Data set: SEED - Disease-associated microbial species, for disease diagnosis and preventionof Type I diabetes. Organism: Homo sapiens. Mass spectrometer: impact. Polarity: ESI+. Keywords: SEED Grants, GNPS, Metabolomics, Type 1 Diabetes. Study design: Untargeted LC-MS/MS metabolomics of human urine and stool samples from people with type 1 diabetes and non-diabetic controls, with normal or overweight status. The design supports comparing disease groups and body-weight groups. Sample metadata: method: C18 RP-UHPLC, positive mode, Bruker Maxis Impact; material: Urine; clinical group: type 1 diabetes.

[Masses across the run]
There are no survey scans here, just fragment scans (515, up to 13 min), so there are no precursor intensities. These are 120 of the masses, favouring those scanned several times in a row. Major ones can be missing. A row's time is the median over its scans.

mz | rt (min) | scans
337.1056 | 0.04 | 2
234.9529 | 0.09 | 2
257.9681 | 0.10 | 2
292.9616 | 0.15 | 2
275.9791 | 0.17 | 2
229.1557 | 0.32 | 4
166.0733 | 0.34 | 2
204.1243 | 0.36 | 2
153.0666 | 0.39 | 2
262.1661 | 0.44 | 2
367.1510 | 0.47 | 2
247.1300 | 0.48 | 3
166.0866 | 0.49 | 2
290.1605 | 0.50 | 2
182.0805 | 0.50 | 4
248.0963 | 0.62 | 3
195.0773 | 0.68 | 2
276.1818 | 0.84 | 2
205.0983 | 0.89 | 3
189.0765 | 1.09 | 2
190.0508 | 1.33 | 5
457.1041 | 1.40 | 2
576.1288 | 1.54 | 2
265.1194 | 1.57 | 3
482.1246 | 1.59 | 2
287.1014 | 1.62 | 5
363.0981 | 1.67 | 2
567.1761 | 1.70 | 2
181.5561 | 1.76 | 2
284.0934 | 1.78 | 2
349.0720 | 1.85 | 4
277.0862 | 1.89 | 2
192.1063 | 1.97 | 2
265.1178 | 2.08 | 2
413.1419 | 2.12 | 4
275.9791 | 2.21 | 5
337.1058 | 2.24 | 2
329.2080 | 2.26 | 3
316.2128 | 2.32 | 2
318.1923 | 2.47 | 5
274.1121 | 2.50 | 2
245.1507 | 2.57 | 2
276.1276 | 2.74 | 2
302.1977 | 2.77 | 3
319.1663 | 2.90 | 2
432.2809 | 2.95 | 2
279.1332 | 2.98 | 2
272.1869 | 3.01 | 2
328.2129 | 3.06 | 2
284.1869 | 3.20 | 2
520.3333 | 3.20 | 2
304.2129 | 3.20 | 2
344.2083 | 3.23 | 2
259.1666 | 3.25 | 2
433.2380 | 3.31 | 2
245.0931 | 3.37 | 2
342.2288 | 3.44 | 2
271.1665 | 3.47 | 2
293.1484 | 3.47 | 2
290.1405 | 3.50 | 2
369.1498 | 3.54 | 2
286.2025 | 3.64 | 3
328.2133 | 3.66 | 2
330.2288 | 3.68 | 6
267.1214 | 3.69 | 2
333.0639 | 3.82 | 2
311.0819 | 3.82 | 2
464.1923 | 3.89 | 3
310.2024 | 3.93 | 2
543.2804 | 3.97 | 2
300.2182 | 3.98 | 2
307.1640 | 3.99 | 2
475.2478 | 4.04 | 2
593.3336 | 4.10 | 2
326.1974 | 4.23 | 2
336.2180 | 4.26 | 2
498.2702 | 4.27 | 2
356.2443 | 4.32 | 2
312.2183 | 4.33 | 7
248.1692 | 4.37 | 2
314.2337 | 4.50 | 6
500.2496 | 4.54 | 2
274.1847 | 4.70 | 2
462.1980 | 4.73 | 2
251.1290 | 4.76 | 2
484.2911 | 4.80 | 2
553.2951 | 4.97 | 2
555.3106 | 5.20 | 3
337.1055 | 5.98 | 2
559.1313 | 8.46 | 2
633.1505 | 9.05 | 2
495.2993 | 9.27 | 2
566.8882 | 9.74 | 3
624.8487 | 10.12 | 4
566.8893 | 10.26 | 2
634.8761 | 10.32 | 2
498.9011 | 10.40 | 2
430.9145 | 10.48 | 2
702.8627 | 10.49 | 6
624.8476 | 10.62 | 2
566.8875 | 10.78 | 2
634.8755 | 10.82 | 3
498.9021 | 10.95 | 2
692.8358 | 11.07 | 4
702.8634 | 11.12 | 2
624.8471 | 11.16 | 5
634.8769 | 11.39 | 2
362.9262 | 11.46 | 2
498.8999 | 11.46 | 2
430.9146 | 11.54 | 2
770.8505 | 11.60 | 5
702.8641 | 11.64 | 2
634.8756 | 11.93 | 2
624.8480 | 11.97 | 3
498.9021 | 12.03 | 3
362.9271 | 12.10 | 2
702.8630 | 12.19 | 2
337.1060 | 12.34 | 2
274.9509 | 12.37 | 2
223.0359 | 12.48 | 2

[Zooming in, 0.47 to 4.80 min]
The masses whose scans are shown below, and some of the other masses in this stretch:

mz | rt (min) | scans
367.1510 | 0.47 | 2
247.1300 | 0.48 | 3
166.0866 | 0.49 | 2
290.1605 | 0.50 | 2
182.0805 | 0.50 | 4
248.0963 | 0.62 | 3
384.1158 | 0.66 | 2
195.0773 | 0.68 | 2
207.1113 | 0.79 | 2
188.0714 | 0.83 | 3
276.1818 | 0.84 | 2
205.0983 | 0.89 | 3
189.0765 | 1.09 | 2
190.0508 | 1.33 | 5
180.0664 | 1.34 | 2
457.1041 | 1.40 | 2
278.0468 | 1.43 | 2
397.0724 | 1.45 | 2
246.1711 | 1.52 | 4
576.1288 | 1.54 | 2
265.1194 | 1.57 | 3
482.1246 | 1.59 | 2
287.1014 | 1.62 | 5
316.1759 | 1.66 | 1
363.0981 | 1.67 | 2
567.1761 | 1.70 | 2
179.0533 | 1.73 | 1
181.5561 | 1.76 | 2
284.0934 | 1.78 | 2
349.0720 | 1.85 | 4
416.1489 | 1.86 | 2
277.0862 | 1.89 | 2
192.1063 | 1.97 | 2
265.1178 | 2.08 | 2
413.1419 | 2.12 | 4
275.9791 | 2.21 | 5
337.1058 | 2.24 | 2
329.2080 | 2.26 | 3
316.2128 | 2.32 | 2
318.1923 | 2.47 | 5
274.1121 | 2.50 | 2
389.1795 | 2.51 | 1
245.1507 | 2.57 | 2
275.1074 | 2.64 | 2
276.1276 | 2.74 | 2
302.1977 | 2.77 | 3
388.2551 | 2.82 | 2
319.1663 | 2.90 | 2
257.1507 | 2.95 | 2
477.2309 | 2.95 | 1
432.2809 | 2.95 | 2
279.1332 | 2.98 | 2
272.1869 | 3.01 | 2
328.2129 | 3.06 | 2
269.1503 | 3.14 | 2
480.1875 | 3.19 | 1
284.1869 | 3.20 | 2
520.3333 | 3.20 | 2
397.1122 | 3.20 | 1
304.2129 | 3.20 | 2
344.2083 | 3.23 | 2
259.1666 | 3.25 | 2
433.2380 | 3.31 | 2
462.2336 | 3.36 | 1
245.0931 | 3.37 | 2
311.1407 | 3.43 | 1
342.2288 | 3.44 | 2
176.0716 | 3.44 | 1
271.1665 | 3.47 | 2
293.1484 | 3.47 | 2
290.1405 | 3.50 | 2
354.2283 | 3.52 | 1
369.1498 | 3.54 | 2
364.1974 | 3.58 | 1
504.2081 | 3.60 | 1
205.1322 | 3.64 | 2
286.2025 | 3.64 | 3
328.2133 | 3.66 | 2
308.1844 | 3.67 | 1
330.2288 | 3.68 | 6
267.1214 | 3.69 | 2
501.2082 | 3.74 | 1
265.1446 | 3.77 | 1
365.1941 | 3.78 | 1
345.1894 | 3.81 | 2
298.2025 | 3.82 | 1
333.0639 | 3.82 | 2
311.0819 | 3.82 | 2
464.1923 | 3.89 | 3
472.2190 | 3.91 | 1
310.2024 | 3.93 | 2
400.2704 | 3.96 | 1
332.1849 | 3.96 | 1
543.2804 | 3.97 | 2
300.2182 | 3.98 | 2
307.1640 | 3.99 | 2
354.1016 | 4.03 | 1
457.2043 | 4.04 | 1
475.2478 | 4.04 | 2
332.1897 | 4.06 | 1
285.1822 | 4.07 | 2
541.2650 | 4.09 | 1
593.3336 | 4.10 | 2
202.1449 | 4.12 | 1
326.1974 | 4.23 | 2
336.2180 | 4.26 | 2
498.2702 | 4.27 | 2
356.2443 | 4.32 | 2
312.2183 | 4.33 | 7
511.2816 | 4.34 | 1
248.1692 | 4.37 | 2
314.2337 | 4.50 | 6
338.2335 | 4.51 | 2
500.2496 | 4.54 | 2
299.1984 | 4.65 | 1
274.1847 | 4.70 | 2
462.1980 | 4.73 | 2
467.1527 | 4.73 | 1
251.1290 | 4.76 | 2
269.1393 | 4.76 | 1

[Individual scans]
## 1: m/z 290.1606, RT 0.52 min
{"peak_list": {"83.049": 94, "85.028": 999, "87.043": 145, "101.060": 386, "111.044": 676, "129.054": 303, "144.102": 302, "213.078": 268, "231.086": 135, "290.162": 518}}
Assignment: Level 3: CAR 6:1;O2 | C13H23NO6 | [M+H]+. The places of the oxygens and of any double bond are not determined.
Assigned peaks: 83.049: C5H7O+; 85.028: C4H5O2+; 87.043: C4H7O2+; 101.060: C5H9O2+; 111.044: C6H7O2+; 129.054: C6H9O3+; 144.102: C7H14NO2+; 213.078: C10H13O5+; 231.086: C10H15O6+ loss of C3H9N; 290.162: precursor

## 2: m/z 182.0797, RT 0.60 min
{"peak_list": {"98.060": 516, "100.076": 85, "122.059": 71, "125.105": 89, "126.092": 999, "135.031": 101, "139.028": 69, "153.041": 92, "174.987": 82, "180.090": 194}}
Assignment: Likely formula C7H13NO3 ([M+Na]+, ion C7H13NNaO3+). Another ion of the same compound would help confirm this. Confidence 0.93.
Assigned peaks: 98.060: C5H8NO+ loss of C2H5NaO2; 100.076: C5H10NO+ loss of C2H3NaO2; 122.059: C5H9NNaO+ loss of C2H4O2

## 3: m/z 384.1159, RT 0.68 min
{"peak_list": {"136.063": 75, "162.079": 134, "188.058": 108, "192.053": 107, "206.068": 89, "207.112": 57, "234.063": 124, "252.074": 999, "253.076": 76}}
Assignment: [M+H]+, C14H17N5O8, O=C(O)CC(Nc1ncnc2c1ncn2C1OC(CO)C(O)C1O)C(=O)O, S-N6-succinyladenosine [level 2]. Belongs to Nucleosides, nucleotides, and analogues / Purine nucleosides.
Assigned peaks: 162.079: C7H8N5+; 188.058: C8H6N5O+; 192.053: C7H6N5O2+; 206.068: C8H8N5O2+; 252.074: C9H10N5O4+ (*n1cnc2c(NC(CC(=O)O)C(=O)O)ncnc21)

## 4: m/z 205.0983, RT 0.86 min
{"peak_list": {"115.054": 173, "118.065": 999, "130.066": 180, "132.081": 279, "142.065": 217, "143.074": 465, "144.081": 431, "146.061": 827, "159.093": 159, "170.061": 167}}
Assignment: [M+H]+ of Tryptophan (C11H12N2O2); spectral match. NC(Cc1c[nH]c2ccccc12)C(=O)O. (Organoheterocyclic compounds > Indoles and derivatives).
Assigned peaks: 115.054: C9H7+ loss of C2H6N2O2; 118.065: C8H8N+ (*c1c[nH]c2ccccc12); 130.066: C9H8N+ indolylmethyl (quinolinium); 132.081: C9H10N+ (*Cc1c[nH]c2ccccc12); 142.065: C10H8N+ loss of CH5NO2; 143.074: C10H9N+•; 144.081: C10H10N+ loss of CH3NO2; 146.061: C9H8NO+ loss of C2H5NO; 159.093: C10H11N2+ tryptophan immonium; 170.061: C11H8NO+ loss of H2O + NH3

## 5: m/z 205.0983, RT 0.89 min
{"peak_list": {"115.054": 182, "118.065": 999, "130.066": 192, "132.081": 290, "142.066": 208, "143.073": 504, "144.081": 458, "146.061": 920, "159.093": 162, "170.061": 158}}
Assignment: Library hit: Tryptophan; C11H12N2O2; [M+H]+; NC(Cc1c[nH]c2ccccc12)C(=O)O. Belongs to Organoheterocyclic compounds / Indoles and derivatives.
Assigned peaks: 115.054: C9H7+ loss of C2H6N2O2; 118.065: C8H8N+ (*c1c[nH]c2ccccc12); 130.066: C9H8N+ indolylmethyl (quinolinium); 132.081: C9H10N+ (*Cc1c[nH]c2ccccc12); 142.066: C10H8N+ loss of CH5NO2; 143.073: C10H9N+•; 144.081: C10H10N+ loss of CH3NO2; 146.061: C9H8NO+ loss of C2H5NO; 159.093: C10H11N2+ tryptophan immonium; 170.061: C11H8NO+ loss of H2O + NH3

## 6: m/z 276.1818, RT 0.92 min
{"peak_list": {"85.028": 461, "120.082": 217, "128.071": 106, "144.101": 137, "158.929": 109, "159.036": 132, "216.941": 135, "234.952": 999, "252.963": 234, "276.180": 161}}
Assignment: acylcarnitine; CAR 6:0;O; C13H25NO5; [M+H]+.
Assigned peaks: 85.028: C4H5O2+; 120.082: C8H10N+; 128.071: C6H10NO2+; 144.101: C7H14NO2+; 276.180: precursor

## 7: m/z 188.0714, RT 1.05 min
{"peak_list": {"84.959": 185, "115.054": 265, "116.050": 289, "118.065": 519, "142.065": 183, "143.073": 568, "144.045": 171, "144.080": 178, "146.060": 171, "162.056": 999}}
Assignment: Comes out with scan 4, and the two masses fit one molecule, C11H12N2O2, as [M+H]+ there and [M+H-NH3]+ here. So this ion is probably C11H10NO2+.
Assigned peaks: 115.054: C9H7+ loss of C2H3NO2; 116.050: C8H6N+ loss of C3H4O2; 118.065: C8H8N+ loss of C3H2O2; 142.065: C10H8N+ loss of CH2O2; 143.073: C10H9N+•; 144.045: C9H6NO+ loss of C2H4O; 144.080: C10H10N+ loss of CO2; 146.060: C9H8NO+ loss of C2H2O; 162.056: C9H8NO2+ loss of C2H2

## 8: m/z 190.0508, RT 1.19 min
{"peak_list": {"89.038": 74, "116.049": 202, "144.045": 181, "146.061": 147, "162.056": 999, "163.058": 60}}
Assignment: Kynurenic acid, C10H7NO3, [M+H]+, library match (level 2). SMILES c1c(C(=O)O)[nH]c2ccccc2c1=O The isomer 1-oxo-1,2-dihydroisoquinoline-3-carboxylic acid (O=C(O)c1cc2ccccc2c(=O)[nH]1) fits about as well. Belongs to Organoheterocyclic compounds > Quinolines and derivatives.
Assigned peaks: 89.038: C7H5+; 116.049: C8H6N+ loss of C2H2O3; 144.045: C9H6NO+ loss of CH2O2; 162.056: C9H8NO2+ loss of CO

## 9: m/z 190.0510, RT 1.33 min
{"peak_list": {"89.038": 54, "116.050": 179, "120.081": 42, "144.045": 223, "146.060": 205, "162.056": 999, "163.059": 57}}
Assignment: [M+H]+ of C10H7NO3. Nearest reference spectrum Kynurenic acid, O=C(O)c1cc(=O)c2ccccc2[nH]1; the fit is partial, so an isomer is as likely. Alternative with the same formula: 1-oxo-1,2-dihydroisoquinoline-3-carboxylic acid (O=C(O)c1cc2ccccc2c(=O)[nH]1). (Organoheterocyclic compounds > Quinolines and derivatives).
Assigned peaks: 89.038: C7H5+; 116.050: C8H6N+ loss of C2H2O3; 144.045: C9H6NO+ loss of CH2O2; 162.056: C9H8NO2+ loss of CO

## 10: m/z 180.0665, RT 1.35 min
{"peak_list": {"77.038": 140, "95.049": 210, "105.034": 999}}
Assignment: The ion is C9H10NO3+. Confidence 1.00. Class: Benzene and substituted derivatives.
Assigned peaks: 77.038: C6H5+; 95.049: C6H7O+ loss of C3H3NO2; 105.034: C7H5O+ loss of C2H5NO2

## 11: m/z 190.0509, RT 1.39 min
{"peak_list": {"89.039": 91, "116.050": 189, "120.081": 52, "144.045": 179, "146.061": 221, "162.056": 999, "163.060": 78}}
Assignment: C10H7NO3, [M+H]+: Kynurenic acid or an isomer (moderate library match). c1(=O)cc(C(=O)O)[nH]c2ccccc12 Alternative with the same formula: 1-oxo-1,2-dihydroisoquinoline-3-carboxylic acid (O=C(O)c1cc2ccccc2c(=O)[nH]1). Belongs to Organoheterocyclic compounds > Quinolines and derivatives.
Assigned peaks: 89.039: C7H5+; 116.050: C8H6N+ loss of C2H2O3; 144.045: C9H6NO+ loss of CH2O2; 162.056: C9H8NO2+ loss of CO

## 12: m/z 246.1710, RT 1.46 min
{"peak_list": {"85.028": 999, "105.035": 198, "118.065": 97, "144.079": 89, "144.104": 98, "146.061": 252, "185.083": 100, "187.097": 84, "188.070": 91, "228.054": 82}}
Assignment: The ion is C12H24NO4+. Confidence 0.98.
Assigned peaks: 85.028: C4H5O2+; 105.035: C7H5O+; 118.065: C8H8N+; 187.097: C9H15O4+ loss of C3H9N

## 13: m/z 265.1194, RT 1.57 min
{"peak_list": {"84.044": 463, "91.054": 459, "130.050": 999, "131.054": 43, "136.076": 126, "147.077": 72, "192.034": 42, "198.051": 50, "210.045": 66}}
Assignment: Putatively Phenylacetylglutamine (C13H16N2O4, [M+H]+): N(C(=O)Cc1ccccc1)C(CCC(N)=O)C(=O)O Isomers are not excluded. Compound class: Organic acids and derivatives / Carboxylic acids and derivatives.
Assigned peaks: 84.044: C4H6NO+; 91.054: C7H7+ benzyl/tropylium; 130.050: C5H8NO3+ (*C(CCC(N)=O)C(=O)O); 136.076: C8H10NO+ (*NC(=O)Cc1ccccc1); 147.077: C5H11N2O3+ (*NC(CCC(N)=O)C(=O)O)

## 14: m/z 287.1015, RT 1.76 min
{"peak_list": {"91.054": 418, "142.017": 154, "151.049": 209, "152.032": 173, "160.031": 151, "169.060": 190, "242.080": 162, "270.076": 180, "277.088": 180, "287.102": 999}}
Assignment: Comes out with scan 13, and together they fit one molecule, C13H16N2O4, as [M+H]+ there and [M+Na]+ here. Phenylacetylglutamine, NC(=O)CCC(NC(=O)Cc1ccccc1)C(=O)O; C13H16N2O4, [M+Na]+. No standard was run. Confidence 0.91. Class: Carboxylic acids and derivatives.
Assigned peaks: 91.054: C7H7+ benzyl/tropylium; 151.049: C7H7N2O2+; 152.032: C5H7NNaO3+; 242.080: C12H13NNaO3+ loss of CH3NO; 270.076: C13H13NNaO4+ loss of NH3; 287.102: precursor
Possible structures for C13H16N2O4 [M+Na]+ (probability): Phenylacetylglutamine, NC(=O)CCC(NC(=O)Cc1ccccc1)C(=O)O (0.91); not listed (0.09)

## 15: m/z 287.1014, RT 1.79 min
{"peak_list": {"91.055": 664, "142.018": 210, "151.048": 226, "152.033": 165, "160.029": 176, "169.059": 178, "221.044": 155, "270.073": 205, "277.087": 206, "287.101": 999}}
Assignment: This mass peaks at the same time as that of scan 13, and together they fit one molecule, C13H16N2O4, as [M+H]+ there and [M+Na]+ here. Phenylacetylglutamine, NC(=O)CCC(NC(=O)Cc1ccccc1)C(=O)O; C13H16N2O4, [M+Na]+. No standard was run. Confidence 0.91. Class: Carboxylic acids and derivatives.
Assigned peaks: 91.055: C7H7+ benzyl/tropylium; 151.048: C5H8N2NaO2+; 152.033: C5H7NNaO3+; 169.059: C5H10N2NaO3+; 270.073: C13H13NNaO4+ loss of NH3; 287.101: precursor
Possible structures for C13H16N2O4 [M+Na]+ (probability): Phenylacetylglutamine, NC(=O)CCC(NC(=O)Cc1ccccc1)C(=O)O (0.91); not listed (0.09)

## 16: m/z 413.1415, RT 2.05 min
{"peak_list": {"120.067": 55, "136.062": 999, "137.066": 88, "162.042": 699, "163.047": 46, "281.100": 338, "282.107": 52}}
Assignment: Neutral formula C15H20N6O8 ([M+H]+); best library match N6-Threonylcarbamoyladenosine, SMILES CC(O)C(NC(=O)Nc1ncnc2c1ncn2C1OC(CO)C(O)C1O)C(=O)O. No standard was run, so an isomer is possible. Class: Nucleosides, nucleotides, and analogues > Purine nucleosides.
Assigned peaks: 136.062: C5H6N5+ protonated adenine; 162.042: C6H4N5O+; 281.100: C10H13N6O4+ (*n1cnc2c(NC(=O)NC(C(=O)O)C(C)O)ncnc21)

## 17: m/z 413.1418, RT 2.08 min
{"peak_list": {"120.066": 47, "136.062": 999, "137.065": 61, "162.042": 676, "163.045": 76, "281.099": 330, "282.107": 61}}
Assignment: Neutral formula C15H20N6O8 ([M+H]+); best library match N6-Threonylcarbamoyladenosine, SMILES CC(O)C(NC(=O)Nc1ncnc2c1ncn2C1OC(CO)C(O)C1O)C(=O)O. Belongs to Nucleosides, nucleotides, and analogues > Purine nucleosides.
Assigned peaks: 120.066: C4H10NO3+ (*NC(C(=O)O)C(C)O); 136.062: C5H6N5+ protonated adenine; 162.042: C6H4N5O+

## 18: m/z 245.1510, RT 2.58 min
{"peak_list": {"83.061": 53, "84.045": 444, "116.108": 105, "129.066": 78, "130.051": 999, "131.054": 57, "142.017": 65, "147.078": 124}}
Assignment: C11H20N2O4, [M+H]+, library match (level 2). SMILES CCCCCC(=O)NC(CCC(N)=O)C(=O)O Stereochemistry is not determined.
Assigned peaks: 83.061: C4H7N2+; 84.045: C4H6NO+; 116.108: C6H14NO+ (*NC(=O)CCCCC); 129.066: C5H9N2O2+; 130.051: C5H8NO3+ (*C(CCC(N)=O)C(=O)O); 147.078: C5H11N2O3+ (*NC(CCC(N)=O)C(=O)O)

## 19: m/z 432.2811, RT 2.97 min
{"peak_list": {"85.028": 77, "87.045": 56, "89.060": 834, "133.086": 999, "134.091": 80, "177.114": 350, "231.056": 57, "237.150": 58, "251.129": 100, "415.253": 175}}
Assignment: The ion is C18H42NO10+. Confidence 1.00. Class: Organooxygen compounds.
Assigned peaks: 85.028: C4H5O2+; 87.045: C4H7O2+; 89.060: C4H9O2+; 133.086: C6H13O3+; 177.114: C11H15NO+•; 237.150: C14H21O3+; 415.253: C18H39O10+ loss of NH3

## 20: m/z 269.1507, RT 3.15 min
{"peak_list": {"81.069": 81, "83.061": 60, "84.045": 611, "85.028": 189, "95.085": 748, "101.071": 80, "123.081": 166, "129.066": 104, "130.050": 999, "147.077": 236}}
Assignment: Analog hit: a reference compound | CCCC=CC(=O)NC(CCC(N)=O)C(=O)O | [M+H]+ | delta +26.0157 | +C2H2. Formula C13H20N2O4, [M+H]+. Most simply C2H2 more (two carbons and a double bond), position undetermined. The formula is firmer than the structure.
Assigned peaks: 83.061: C4H7N2+; 84.045: C4H6NO+; 85.028: C4H5O2+; 95.085: C7H11+; 101.071: C4H9N2O+; 123.081: C8H11O+; 129.066: C5H9N2O2+; 130.050: C5H8NO3+; 147.077: C5H11N2O3+

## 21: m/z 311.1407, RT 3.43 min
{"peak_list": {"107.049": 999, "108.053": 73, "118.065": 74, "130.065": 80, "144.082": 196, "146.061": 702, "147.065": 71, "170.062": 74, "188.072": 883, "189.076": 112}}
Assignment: Level 3: C18H18N2O3 | [M+H]+ | O=C(O)C(Cc1c[nH]c2ccccc12)NCc1ccccc1O or isomer.
Assigned peaks: 107.049: C7H7O+; 118.065: C8H8N+; 130.065: C9H8N+; 144.082: C10H10N+; 146.061: C9H8NO+; 188.072: C11H10NO2+

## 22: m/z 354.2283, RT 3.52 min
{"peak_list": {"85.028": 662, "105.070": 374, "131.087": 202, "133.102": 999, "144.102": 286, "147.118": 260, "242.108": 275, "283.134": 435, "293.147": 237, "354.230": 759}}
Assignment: [M+H]+ of CAR 12:3;O, C19H31NO5 (rule-based lipid annotation). The places of the oxygens and of any double bond are not determined.
Assigned peaks: 85.028: C4H5O2+; 105.070: C8H9+; 131.087: C10H11+; 133.102: C10H13+; 144.102: C7H14NO2+; 147.118: C11H15+; 354.230: precursor

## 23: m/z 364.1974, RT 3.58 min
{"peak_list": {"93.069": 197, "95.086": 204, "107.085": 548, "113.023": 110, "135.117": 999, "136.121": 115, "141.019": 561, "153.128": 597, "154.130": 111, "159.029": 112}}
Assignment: Likely formula C16H26O8 ([M+NH4]+, ion C16H30NO8+). Confidence 0.95. Class: Organooxygen compounds.
Assigned peaks: 93.069: C7H9+; 95.086: C7H11+; 107.085: C8H11+; 113.023: C5H5O3+; 135.117: C10H15+; 141.019: C6H5O4+; 153.128: C10H17O+; 159.029: C6H7O5+

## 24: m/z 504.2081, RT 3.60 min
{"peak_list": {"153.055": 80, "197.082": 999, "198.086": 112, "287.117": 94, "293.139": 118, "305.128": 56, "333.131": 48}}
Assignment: Likely formula C22H30O12 ([M+NH4]+, ion C22H34NO12+). Confidence 0.96.
Assigned peaks: 153.055: C8H9O3+; 197.082: C10H13O4+; 293.139: C16H21O5+

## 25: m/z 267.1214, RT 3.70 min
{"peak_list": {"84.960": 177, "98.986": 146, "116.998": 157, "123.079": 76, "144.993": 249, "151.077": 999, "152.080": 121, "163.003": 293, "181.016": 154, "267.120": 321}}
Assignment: The ion is C12H20NaO5+. Another ion of the same compound would help confirm this.

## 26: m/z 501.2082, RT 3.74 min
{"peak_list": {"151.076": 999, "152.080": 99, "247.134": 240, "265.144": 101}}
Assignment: Ion formula probably C26H30FN2O7+. A better scan would help confirm this. Confidence 0.74.

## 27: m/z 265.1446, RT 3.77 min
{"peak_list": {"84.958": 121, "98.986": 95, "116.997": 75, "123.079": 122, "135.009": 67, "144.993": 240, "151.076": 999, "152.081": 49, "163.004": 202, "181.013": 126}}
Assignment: Likely formula C15H20O4 ([M+H]+, ion C15H21O4+). Confidence 0.96. Class: Benzopyrans.
Assigned peaks: 151.076: C9H11O2+

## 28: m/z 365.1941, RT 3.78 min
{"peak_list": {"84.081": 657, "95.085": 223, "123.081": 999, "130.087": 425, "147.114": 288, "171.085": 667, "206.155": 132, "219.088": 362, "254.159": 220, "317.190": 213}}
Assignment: Likely formula C16H32N2O3S2 ([M+H]+, ion C16H33N2O3S2+). Confidence 0.76. Class: Carboxylic acids and derivatives.
Assigned peaks: 84.081: C5H10N+; 95.085: C7H11+; 123.081: C8H11O+; 130.087: C6H12NO2+; 171.085: C9H15OS+; 206.155: C13H20NO+; 219.088: C10H19OS2+; 254.159: C14H24NOS+; 317.190: C15H29N2O3S+ loss of CH4S
Possible structures for C16H32N2O3S2 [M+H]+ (probability): CSCCC(CCCCC(=O)NCCCCC(N)C(=O)O)SC (in silico) (0.18); not listed (0.82)

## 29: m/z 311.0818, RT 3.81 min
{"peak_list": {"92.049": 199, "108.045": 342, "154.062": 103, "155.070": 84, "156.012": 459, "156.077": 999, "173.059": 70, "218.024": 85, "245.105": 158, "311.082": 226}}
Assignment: Sulfadimethoxine, C12H14N4O4S, [M+H]+, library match (level 2). SMILES COc1cc(NS(=O)(=O)c2ccc(N)cc2)nc(OC)n1 Ambiguous: Sulfadoxine (COc1ncnc(NS(=O)(=O)c2ccc(N)cc2)c1OC) fits too. Class: Benzenoids > Benzene and substituted derivatives.
Assigned peaks: 92.049: C6H6N+; 108.045: C6H6NO+; 154.062: C6H8N3O2+; 155.070: C8H11O3+; 156.012: C6H6NO2S+; 156.077: C6H10N3O2+; 218.024: C6H8N3O4S+ loss of C6H7N; 245.105: C12H13N4O2+ loss of H2O2S; 311.082: precursor

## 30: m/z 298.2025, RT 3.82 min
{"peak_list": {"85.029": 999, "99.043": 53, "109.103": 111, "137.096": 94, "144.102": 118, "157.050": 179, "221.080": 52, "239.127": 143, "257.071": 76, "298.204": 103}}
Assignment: Lipid: CAR 9:2 (C16H27NO4, [M+H]+). Double-bond position and branching are not determined.
Assigned peaks: 85.029: C4H5O2+; 137.096: C9H13O+; 144.102: C7H14NO2+; 157.050: C7H9O4+; 239.127: C13H19O4+ loss of C3H9N; 298.204: precursor

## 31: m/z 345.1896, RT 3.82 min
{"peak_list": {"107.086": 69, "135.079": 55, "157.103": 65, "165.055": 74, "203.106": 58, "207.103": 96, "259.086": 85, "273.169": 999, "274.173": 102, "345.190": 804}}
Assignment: Likely formula C15H30O7 ([M+Na]+, ion C15H30NaO7+). A better scan would help confirm this. Confidence 0.91.
Assigned peaks: 107.086: C8H11+; 135.079: C7H12NaO+; 157.103: C12H13+; 165.055: C9H9O3+; 203.106: C13H15O2+; 207.103: C12H15O3+; 345.190: precursor
Possible structures for C15H30O7 [M+Na]+ (probability): CCCCOCCOCCOCCOCCOCCC(=O)O (0.24); CC(O)COC(C)COC(C)COC(C)COCCC(=O)O (0.06); CC(O)COC(C)COC(C)COC(C)COC(C)C(=O)O (in silico) (0.05); not listed (0.65)

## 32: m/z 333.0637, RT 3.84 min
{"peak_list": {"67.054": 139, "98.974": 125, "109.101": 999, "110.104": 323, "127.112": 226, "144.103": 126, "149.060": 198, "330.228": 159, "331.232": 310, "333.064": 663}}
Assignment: Elutes with scan 29, and the two masses fit one molecule, C12H14N4O4S, as [M+H]+ there and [M+Na]+ here. Likely Sulfadimethoxine, COc1cc(NS(=O)(=O)c2ccc(N)cc2)nc(OC)n1 (C12H14N4O4S, [M+Na]+). Confidence 0.73. Class: Benzene and substituted derivatives. Another ion of the same compound would help confirm this.
Assigned peaks: 67.054: C5H7+; 98.974: H3O4S+; 109.101: C8H13+; 149.060: C9H9O2+; 333.064: precursor

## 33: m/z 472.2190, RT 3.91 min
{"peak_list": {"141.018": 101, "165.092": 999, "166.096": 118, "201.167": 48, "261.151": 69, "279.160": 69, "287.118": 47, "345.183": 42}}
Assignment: Likely alpha-CEHC glucuronide, Cc1c(C)c2c(c(C)c1OC1OC(C(=O)O)C(O)C(O)C1O)CCC(C)(CCC(=O)O)O2 or a close isomer (C22H30O10, [M+NH4]+). Confidence 0.82. Class: Organooxygen compounds.
Assigned peaks: 141.018: C6H5O4+; 165.092: C10H13O2+; 261.151: C16H21O3+; 279.160: C16H23O4+
Possible structures for C22H30O10 [M+NH4]+ (probability): alpha-CEHC glucuronide, Cc1c(C)c2c(c(C)c1OC1OC(C(=O)O)C(O)C(O)C1O)CCC(C)(CCC(=O)O)O2 (0.34); not listed (0.66)

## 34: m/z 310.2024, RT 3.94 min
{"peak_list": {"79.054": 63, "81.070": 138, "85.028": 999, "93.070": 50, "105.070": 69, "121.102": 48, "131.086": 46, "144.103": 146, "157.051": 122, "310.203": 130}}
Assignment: Level 3: CAR 10:3 | C17H27NO4 | [M+H]+. The chain is known only by its carbons and double bonds.
Assigned peaks: 79.054: C6H7+; 81.070: C6H9+; 85.028: C4H5O2+; 93.070: C7H9+; 105.070: C8H9+; 121.102: C9H13+; 131.086: C10H11+; 144.103: C7H14NO2+; 157.051: C7H9O4+; 310.203: precursor

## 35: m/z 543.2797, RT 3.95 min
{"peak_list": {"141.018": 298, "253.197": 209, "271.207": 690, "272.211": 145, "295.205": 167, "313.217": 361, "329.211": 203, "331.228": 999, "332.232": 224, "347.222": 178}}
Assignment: Likely formula C27H42O11 ([M+H]+, ion C27H43O11+). Confidence 0.94. Class: Steroids and steroid derivatives.
Assigned peaks: 141.018: C6H5O4+; 253.197: C19H25+; 271.207: C19H27O+; 295.205: C21H27O+; 313.217: C21H29O2+; 329.211: C21H29O3+; 331.228: C21H31O3+; 347.222: C21H31O4+
Possible structures for C27H42O11 [M+H]+ (probability): CC12CCC(OC3OC(C(=O)O)C(O)C(O)C3O)CC1CCC1C2C(=O)CC2(C)C1CCC2(O)C(O)CO (0.23); Cortolone-3-glucuronide, CC12CC(OC3OC(C(=O)O)C(O)C(O)C3O)CCC1CCC1C2C(=O)CC2(C)C1CCC2(O)C(O)CO (0.13); CC12CCC(O)CC1CCC1C2C(O)CC2(C)C1CCC2(O)C(=O)COC1OC(C(=O)O)C(O)C(O)C1O (0.05); not listed (0.59)

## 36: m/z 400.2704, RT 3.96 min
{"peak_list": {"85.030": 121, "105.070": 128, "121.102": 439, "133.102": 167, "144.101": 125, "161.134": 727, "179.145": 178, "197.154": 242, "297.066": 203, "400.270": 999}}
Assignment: The ion is C21H38NO6+. Confidence 0.99.
Assigned peaks: 85.030: C4H5O2+; 105.070: C8H9+; 121.102: C9H13+; 133.102: C10H13+; 144.101: C7H14NO2+; 179.145: C12H19O+; 197.154: C12H21O2+; 400.270: precursor

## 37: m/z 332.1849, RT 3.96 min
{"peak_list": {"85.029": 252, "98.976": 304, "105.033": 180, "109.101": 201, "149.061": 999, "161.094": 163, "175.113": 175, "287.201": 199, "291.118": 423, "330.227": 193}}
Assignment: Comes out with scan 34, and the two masses fit one molecule, C17H27NO4, as [M+H]+ there and [M+Na]+ here. Going by this scan only: Ion formula probably C19H26NO4+. A better scan would help confirm this. Much of the strong signal is not assigned to this ion.

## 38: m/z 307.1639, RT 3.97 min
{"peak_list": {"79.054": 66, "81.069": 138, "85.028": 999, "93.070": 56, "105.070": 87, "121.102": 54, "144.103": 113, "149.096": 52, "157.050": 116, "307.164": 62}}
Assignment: Ion formula probably C14H24N2NaO4+. Another ion of the same compound would help confirm this. Confidence 0.83.
Assigned peaks: 79.054: C6H7+; 81.069: C6H9+; 85.028: C4H5O2+; 93.070: C7H9+; 105.070: C8H9+; 121.102: C9H13+; 144.103: C7H14NO2+; 149.096: C10H13O+; 157.050: C7H9O4+; 307.164: precursor

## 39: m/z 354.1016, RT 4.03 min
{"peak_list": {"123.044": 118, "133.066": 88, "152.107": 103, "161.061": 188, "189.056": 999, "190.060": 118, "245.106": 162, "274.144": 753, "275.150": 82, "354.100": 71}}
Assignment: Likely formula C16H19NO6S ([M+H]+, ion C16H20NO6S+). Confidence 0.98.
Assigned peaks: 123.044: C7H7O2+; 133.066: C9H9O+; 152.107: C9H14NO+; 161.061: C10H9O2+; 189.056: C11H9O3+; 245.106: C14H15NO3+•; 274.144: C16H20NO3+ loss of SO3; 354.100: precursor
Possible structures for C16H19NO6S [M+H]+ (probability): O=C(C=CC=Cc1ccc(O)c(OS(=O)(=O)O)c1)N1CCCCC1 (in silico) (0.08); O=C(C=CC=Cc1ccc(OS(=O)(=O)O)c(O)c1)N1CCCCC1 (in silico) (0.07); not listed (0.85)

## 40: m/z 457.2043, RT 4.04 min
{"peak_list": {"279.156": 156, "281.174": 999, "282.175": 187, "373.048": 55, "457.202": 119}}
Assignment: Reads as metal adduct ion. Confidence 0.64.

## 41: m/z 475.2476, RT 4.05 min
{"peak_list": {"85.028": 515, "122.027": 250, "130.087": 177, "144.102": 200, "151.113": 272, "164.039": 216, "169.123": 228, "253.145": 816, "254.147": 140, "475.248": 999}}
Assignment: Likely formula C22H38N2O7S ([M+H]+, ion C22H39N2O7S+). Confidence 0.80.
Assigned peaks: 85.028: C4H5O2+; 122.027: C3H8NO2S+; 130.087: C6H12NO2+; 144.102: C7H14NO2+; 151.113: C10H15O+; 164.039: C5H10NO3S+; 169.123: C10H17O2+; 253.145: C14H21O4+; 475.248: precursor
Possible structures for C22H38N2O7S [M+H]+ (probability): CCCCCC=CC(CC(=O)OC(CC(=O)[O-])C[N+](C)(C)C)SCC(NC(C)=O)C(=O)O (in silico) (0.17); not listed (0.83)

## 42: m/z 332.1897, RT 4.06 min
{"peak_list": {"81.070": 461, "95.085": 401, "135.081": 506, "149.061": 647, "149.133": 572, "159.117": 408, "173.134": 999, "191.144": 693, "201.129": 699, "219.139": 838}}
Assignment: The ion is C16H30NO4S+. Confidence 0.90.
Assigned peaks: 81.070: C6H9+; 95.085: C7H11+; 135.081: C9H11O+; 149.061: C9H9O2+; 149.133: C11H17+; 159.117: C12H15+; 173.134: C13H17+; 191.144: C13H19O+; 201.129: C14H17O+; 219.139: C14H19O2+

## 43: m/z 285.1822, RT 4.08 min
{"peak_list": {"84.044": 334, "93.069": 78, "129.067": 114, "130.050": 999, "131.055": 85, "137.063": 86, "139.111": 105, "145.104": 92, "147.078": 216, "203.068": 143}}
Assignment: Likely formula C14H24N2O4 ([M+H]+, ion C14H25N2O4+). Confidence 0.72. Class: Carboxylic acids and derivatives.
Assigned peaks: 84.044: C4H6NO+; 129.067: C5H9N2O2+; 130.050: C5H8NO3+; 139.111: C9H15O+

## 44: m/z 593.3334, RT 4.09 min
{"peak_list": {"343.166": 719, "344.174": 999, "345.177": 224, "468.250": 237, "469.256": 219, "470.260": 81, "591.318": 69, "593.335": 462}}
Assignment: Likely formula C33H44N4O6 ([M+H]+, ion C33H45N4O6+). Confidence 0.88. Class: Tetrapyrroles and derivatives.
Assigned peaks: 343.166: C19H23N2O4+; 344.174: C19H24N2O4+•; 468.250: C26H34N3O5+; 469.256: C28H37O6+; 593.335: precursor
Possible structures for C33H44N4O6 [M+H]+ (probability): CCC1=C(C)C(=O)NC1CC1=NC(=Cc2[nH]c(CC3NC(=O)C(CC)C3C)c(C)c2CCC(=O)O)C(CCC(=O)O)=C1C (in silico) (0.12); CCC=C(C)C(Cc1[nH]c(C=C2N=C(CC3NC(=O)C(C)=C3CC)C(C)=C2CCC(=O)O)c(CCC(=O)O)c1C)NC=O (0.04); not listed (0.84)

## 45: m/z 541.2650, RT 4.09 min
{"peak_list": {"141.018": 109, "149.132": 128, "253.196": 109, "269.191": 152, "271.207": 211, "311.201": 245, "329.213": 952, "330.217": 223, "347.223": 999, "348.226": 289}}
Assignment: Tentatively CC12CCC(OC3OC(C(=O)O)C(O)C(O)C3O)CC1CCC1C2C(=O)CC2(C)C1CCC2(O)C(=O)CO or a related isomer (C27H40O11, [M+H]+). Confidence 0.51. Class: Steroids and steroid derivatives.
Assigned peaks: 141.018: C6H5O4+; 149.132: C11H17+; 253.196: C19H25+; 269.191: C19H25O+; 271.207: C19H27O+; 311.201: C21H27O2+; 329.213: C21H29O3+; 347.223: C21H31O4+
Possible structures for C27H40O11 [M+H]+ (probability): CC12CCC(OC3OC(C(=O)O)C(O)C(O)C3O)CC1CCC1C2C(=O)CC2(C)C1CCC2(O)C(=O)CO (0.33); CC12CCC(O)CC1CCC1C2C(=O)CC2(C)C1CCC2(O)C(=O)COC1OC(C(=O)O)C(O)C(O)C1O (0.23); not listed (0.44)

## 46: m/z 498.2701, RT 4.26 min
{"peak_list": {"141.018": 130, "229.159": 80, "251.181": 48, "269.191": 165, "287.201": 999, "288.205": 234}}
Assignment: Likely formula C25H36O9 ([M+NH4]+, ion C25H40NO9+). Confidence 0.97.
Assigned peaks: 141.018: C6H5O4+; 229.159: C16H21O+; 251.181: C19H23+; 269.191: C19H25O+; 287.201: C19H27O2+
Possible structures for C25H36O9 [M+NH4]+ (probability): 11-Oxo-androsterone glucuronide, CC12CC(=O)C3C(CCC4CC(OC5OC(C(=O)O)C(O)C(O)C5O)CCC43C)C1CCC2=O (0.14); not listed (0.86)

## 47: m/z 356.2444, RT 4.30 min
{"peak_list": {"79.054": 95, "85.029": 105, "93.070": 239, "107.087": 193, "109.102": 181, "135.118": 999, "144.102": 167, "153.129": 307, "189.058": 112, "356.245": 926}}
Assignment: The ion is C19H34NO5+. Confidence 0.99.
Assigned peaks: 79.054: C6H7+; 85.029: C4H5O2+; 93.070: C7H9+; 109.102: C8H13+; 135.118: C10H15+; 144.102: C7H14NO2+; 153.129: C10H17O+; 356.245: precursor

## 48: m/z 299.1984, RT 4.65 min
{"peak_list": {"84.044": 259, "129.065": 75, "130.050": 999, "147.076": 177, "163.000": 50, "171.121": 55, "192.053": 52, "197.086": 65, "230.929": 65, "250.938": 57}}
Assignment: Likely formula C15H26N2O4 ([M+H]+, ion C15H27N2O4+). Confidence 0.93. Class: Carboxylic acids and derivatives.
Assigned peaks: 84.044: C4H6NO+; 129.065: C5H9N2O2+; 130.050: C5H8NO3+; 147.076: C5H11N2O3+

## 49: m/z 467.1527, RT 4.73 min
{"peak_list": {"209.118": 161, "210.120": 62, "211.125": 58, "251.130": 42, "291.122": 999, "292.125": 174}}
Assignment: Likely formula C20H28O11 ([M+Na]+, ion C20H28NaO11+). Confidence 0.90.
Assigned peaks: 209.118: C12H17O3+; 251.130: C14H19O4+; 291.122: C14H20NaO5+

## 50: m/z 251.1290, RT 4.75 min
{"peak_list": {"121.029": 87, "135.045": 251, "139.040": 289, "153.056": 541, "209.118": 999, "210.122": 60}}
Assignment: The ion is C14H19O4+. Confidence 1.00.
Assigned peaks: 121.029: C7H5O2+; 135.045: C8H7O2+; 139.040: C7H7O3+; 153.056: C8H9O3+ loss of C6H10O; 209.118: C12H17O3+ loss of C2H2O

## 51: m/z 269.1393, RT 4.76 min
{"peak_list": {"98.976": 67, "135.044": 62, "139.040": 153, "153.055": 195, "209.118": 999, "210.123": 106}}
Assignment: Tentatively CCCCCc1oc(CCC(=O)O)c(C(=O)O)c1C (C14H20O5, [M+H]+). Confidence 0.61.
Assigned peaks: 135.044: C8H7O2+; 139.040: C7H7O3+; 153.055: C8H9O3+; 209.118: C12H17O3+ loss of C2H4O2
Possible structures for C14H20O5 [M+H]+ (probability): CCCCCc1oc(CCC(=O)O)c(C(=O)O)c1C (0.61); not listed (0.39)

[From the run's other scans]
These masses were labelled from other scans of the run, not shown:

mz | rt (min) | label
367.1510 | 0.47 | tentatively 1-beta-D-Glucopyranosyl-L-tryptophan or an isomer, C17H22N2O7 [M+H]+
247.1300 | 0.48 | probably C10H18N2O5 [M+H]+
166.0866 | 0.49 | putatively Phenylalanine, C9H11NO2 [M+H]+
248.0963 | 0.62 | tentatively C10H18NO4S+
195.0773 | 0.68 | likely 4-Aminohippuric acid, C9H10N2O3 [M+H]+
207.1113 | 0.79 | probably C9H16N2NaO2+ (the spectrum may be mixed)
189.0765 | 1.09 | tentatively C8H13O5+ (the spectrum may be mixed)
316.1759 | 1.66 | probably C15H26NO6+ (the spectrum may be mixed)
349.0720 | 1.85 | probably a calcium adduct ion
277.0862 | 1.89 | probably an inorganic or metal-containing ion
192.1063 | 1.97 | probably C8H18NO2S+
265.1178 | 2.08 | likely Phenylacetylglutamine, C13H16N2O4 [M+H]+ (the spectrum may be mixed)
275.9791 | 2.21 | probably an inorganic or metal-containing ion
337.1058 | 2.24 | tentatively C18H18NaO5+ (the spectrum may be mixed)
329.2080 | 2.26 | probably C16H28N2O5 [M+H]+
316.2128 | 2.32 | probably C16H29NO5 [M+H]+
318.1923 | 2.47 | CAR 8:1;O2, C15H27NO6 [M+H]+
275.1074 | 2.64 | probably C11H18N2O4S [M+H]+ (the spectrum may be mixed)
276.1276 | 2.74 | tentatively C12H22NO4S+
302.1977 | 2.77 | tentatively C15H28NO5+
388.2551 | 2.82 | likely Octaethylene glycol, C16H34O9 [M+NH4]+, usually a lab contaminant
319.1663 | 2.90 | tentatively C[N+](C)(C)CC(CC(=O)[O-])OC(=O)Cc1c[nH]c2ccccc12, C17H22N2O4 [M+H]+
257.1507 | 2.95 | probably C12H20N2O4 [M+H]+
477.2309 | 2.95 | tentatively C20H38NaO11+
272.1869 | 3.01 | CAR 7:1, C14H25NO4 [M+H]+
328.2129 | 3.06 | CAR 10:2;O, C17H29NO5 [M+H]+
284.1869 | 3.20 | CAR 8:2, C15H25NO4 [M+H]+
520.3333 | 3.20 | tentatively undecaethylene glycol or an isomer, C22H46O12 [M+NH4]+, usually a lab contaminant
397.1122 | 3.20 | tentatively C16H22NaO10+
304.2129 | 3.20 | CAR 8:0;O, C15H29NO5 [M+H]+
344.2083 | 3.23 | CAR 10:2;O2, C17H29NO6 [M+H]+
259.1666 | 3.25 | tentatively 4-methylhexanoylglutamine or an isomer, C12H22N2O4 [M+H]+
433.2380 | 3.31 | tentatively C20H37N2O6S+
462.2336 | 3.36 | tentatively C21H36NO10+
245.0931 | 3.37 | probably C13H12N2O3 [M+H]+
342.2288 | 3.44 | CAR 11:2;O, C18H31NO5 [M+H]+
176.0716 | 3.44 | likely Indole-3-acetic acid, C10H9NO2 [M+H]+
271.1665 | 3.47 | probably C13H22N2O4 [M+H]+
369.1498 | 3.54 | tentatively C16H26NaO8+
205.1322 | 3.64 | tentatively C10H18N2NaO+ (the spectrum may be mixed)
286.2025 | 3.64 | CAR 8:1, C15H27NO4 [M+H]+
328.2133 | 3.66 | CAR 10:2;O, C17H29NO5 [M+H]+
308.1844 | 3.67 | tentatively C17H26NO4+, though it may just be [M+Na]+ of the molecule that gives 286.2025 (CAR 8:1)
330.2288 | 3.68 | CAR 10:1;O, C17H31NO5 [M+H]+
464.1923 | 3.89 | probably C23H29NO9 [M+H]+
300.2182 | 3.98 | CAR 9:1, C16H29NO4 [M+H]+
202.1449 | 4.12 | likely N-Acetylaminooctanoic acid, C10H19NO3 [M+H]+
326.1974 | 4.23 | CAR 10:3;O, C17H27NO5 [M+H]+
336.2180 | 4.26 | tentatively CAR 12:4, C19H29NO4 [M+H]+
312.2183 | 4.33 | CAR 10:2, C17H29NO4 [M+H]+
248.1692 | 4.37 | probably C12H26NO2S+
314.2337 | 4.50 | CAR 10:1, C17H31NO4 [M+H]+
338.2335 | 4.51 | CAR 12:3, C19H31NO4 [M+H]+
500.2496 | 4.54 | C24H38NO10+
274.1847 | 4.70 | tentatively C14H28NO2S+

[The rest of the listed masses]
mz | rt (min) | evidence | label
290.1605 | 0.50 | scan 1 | CAR 6:1;O2, C13H23NO6 [M+H]+
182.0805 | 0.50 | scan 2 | probably C7H13NO3 [M+Na]+
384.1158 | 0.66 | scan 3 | putatively S-N6-succinyladenosine, C14H17N5O8 [M+H]+
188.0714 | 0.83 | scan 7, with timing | probably [M+H-NH3]+ of the molecule that gives 205.0983 (putatively Tryptophan)
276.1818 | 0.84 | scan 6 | CAR 6:0;O, C13H25NO5 [M+H]+
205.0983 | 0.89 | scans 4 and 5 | putatively Tryptophan, C11H12N2O2 [M+H]+
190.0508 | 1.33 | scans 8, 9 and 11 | putatively Kynurenic acid or an isomer, C10H7NO3 [M+H]+
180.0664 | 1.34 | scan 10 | C9H10NO3+
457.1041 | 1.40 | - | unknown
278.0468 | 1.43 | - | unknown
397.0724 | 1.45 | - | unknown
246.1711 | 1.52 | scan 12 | C12H24NO4+
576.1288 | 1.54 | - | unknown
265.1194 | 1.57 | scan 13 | putatively Phenylacetylglutamine, C13H16N2O4 [M+H]+
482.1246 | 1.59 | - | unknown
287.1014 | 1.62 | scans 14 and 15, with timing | probably [M+Na]+ of the molecule that gives 265.1194 (putatively Phenylacetylglutamine)
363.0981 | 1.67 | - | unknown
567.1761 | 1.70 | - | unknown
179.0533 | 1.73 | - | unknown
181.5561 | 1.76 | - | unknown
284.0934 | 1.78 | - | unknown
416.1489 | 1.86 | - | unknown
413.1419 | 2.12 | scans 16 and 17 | putatively N6-Threonylcarbamoyladenosine, C15H20N6O8 [M+H]+
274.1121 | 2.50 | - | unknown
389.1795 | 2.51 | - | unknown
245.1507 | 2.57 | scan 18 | putatively CCCCCC(=O)NC(CCC(N)=O)C(=O)O, C11H20N2O4 [M+H]+
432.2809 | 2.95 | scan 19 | C18H42NO10+
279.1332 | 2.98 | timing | probably [M+Na]+ of the molecule that gives 257.1507 (C12H20N2O4)
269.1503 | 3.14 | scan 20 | probably C13H20N2O4 [M+H]+
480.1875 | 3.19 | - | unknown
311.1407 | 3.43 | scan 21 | tentatively O=C(O)C(Cc1c[nH]c2ccccc12)NCc1ccccc1O or an isomer, C18H18N2O3 [M+H]+
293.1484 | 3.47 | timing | probably [M+Na]+ of the molecule that gives 271.1665 (C13H22N2O4)
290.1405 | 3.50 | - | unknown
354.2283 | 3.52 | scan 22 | CAR 12:3;O, C19H31NO5 [M+H]+
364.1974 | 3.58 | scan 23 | probably C16H26O8 [M+NH4]+
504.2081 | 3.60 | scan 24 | probably C22H30O12 [M+NH4]+
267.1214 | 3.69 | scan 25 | probably C12H20NaO5+
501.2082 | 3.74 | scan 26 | tentatively C26H30FN2O7+
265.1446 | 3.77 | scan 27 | probably C15H20O4 [M+H]+
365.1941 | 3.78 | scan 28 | probably C16H32N2O3S2 [M+H]+
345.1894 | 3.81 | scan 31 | probably C15H30O7 [M+Na]+
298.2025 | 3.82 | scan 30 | CAR 9:2, C16H27NO4 [M+H]+
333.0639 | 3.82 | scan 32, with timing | probably [M+Na]+ of the molecule that gives 311.0819 (putatively Sulfadimethoxine or an isomer), often an added standard
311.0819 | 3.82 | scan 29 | putatively Sulfadimethoxine or an isomer, C12H14N4O4S [M+H]+, often an added standard
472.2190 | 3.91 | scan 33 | likely alpha-CEHC glucuronide or an isomer, C22H30O10 [M+NH4]+
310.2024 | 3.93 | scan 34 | CAR 10:3, C17H27NO4 [M+H]+
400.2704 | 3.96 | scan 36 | C21H38NO6+
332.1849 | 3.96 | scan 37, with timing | tentatively C19H26NO4+ (the spectrum may be mixed), though it may just be [M+Na]+ of the molecule that gives 310.2024 (CAR 10:3)
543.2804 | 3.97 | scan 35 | probably C27H42O11 [M+H]+
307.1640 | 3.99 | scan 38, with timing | probably [M+Na]+ of the molecule that gives 285.1822 (C14H24N2O4)
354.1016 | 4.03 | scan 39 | probably C16H19NO6S [M+H]+
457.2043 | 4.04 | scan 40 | probably a metal adduct ion
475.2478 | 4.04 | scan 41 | probably C22H38N2O7S [M+H]+
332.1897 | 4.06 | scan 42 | C16H30NO4S+
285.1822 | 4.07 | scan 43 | probably C14H24N2O4 [M+H]+
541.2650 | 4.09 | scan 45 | tentatively CC12CCC(OC3OC(C(=O)O)C(O)C(O)C3O)CC1CCC1C2C(=O)CC2(C)C1CCC2(O)C(=O)CO or an isomer, C27H40O11 [M+H]+
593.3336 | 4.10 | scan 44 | probably C33H44N4O6 [M+H]+
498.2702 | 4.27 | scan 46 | probably C25H36O9 [M+NH4]+
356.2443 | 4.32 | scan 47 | C19H34NO5+
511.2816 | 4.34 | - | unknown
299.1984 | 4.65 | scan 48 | probably C15H26N2O4 [M+H]+
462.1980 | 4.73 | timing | probably [M+NH4]+ of the molecule that gives 467.1527 (C20H28O11)
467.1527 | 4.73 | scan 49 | probably C20H28O11 [M+Na]+
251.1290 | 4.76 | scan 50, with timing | probably [M+H-H2O]+ of the molecule that gives 269.1393 (tentatively CCCCCc1oc(CCC(=O)O)c(C(=O)O)c1C)
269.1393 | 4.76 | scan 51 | tentatively CCCCCc1oc(CCC(=O)O)c(C(=O)O)c1C, C14H20O5 [M+H]+

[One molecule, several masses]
- At 0.89 min, 2 masses probably come from one molecule, putatively Tryptophan (C11H12N2O2): 205.0983 [M+H]+ and 188.0714 [M+H-NH3]+.
- At 1.57 min, 2 masses probably come from one molecule, putatively Phenylacetylglutamine (C13H16N2O4): 265.1194 [M+H]+ and 287.1014 [M+Na]+.
- At 2.95 min, 2 masses probably come from one molecule, C12H20N2O4: 257.1507 [M+H]+ and 279.1332 [M+Na]+.
- At 3.47 min, 2 masses probably come from one molecule, C13H22N2O4: 271.1665 [M+H]+ and 293.1484 [M+Na]+.
- At 3.82 min, 2 masses probably come from one molecule, putatively Sulfadimethoxine or an isomer (C12H14N4O4S), often an added standard: 311.0819 [M+H]+ and 333.0639 [M+Na]+.
- At 4.07 min, 2 masses probably come from one molecule, C14H24N2O4: 285.1822 [M+H]+ and 307.1640 [M+Na]+.
- At 4.73 min, 2 masses probably come from one molecule, C20H28O11: 467.1527 [M+Na]+ and 462.1980 [M+NH4]+.
- At 4.76 min, 2 masses probably come from one molecule, tentatively CCCCCc1oc(CCC(=O)O)c(C(=O)O)c1C (C14H20O5): 269.1393 [M+H]+ and 251.1290 [M+H-H2O]+.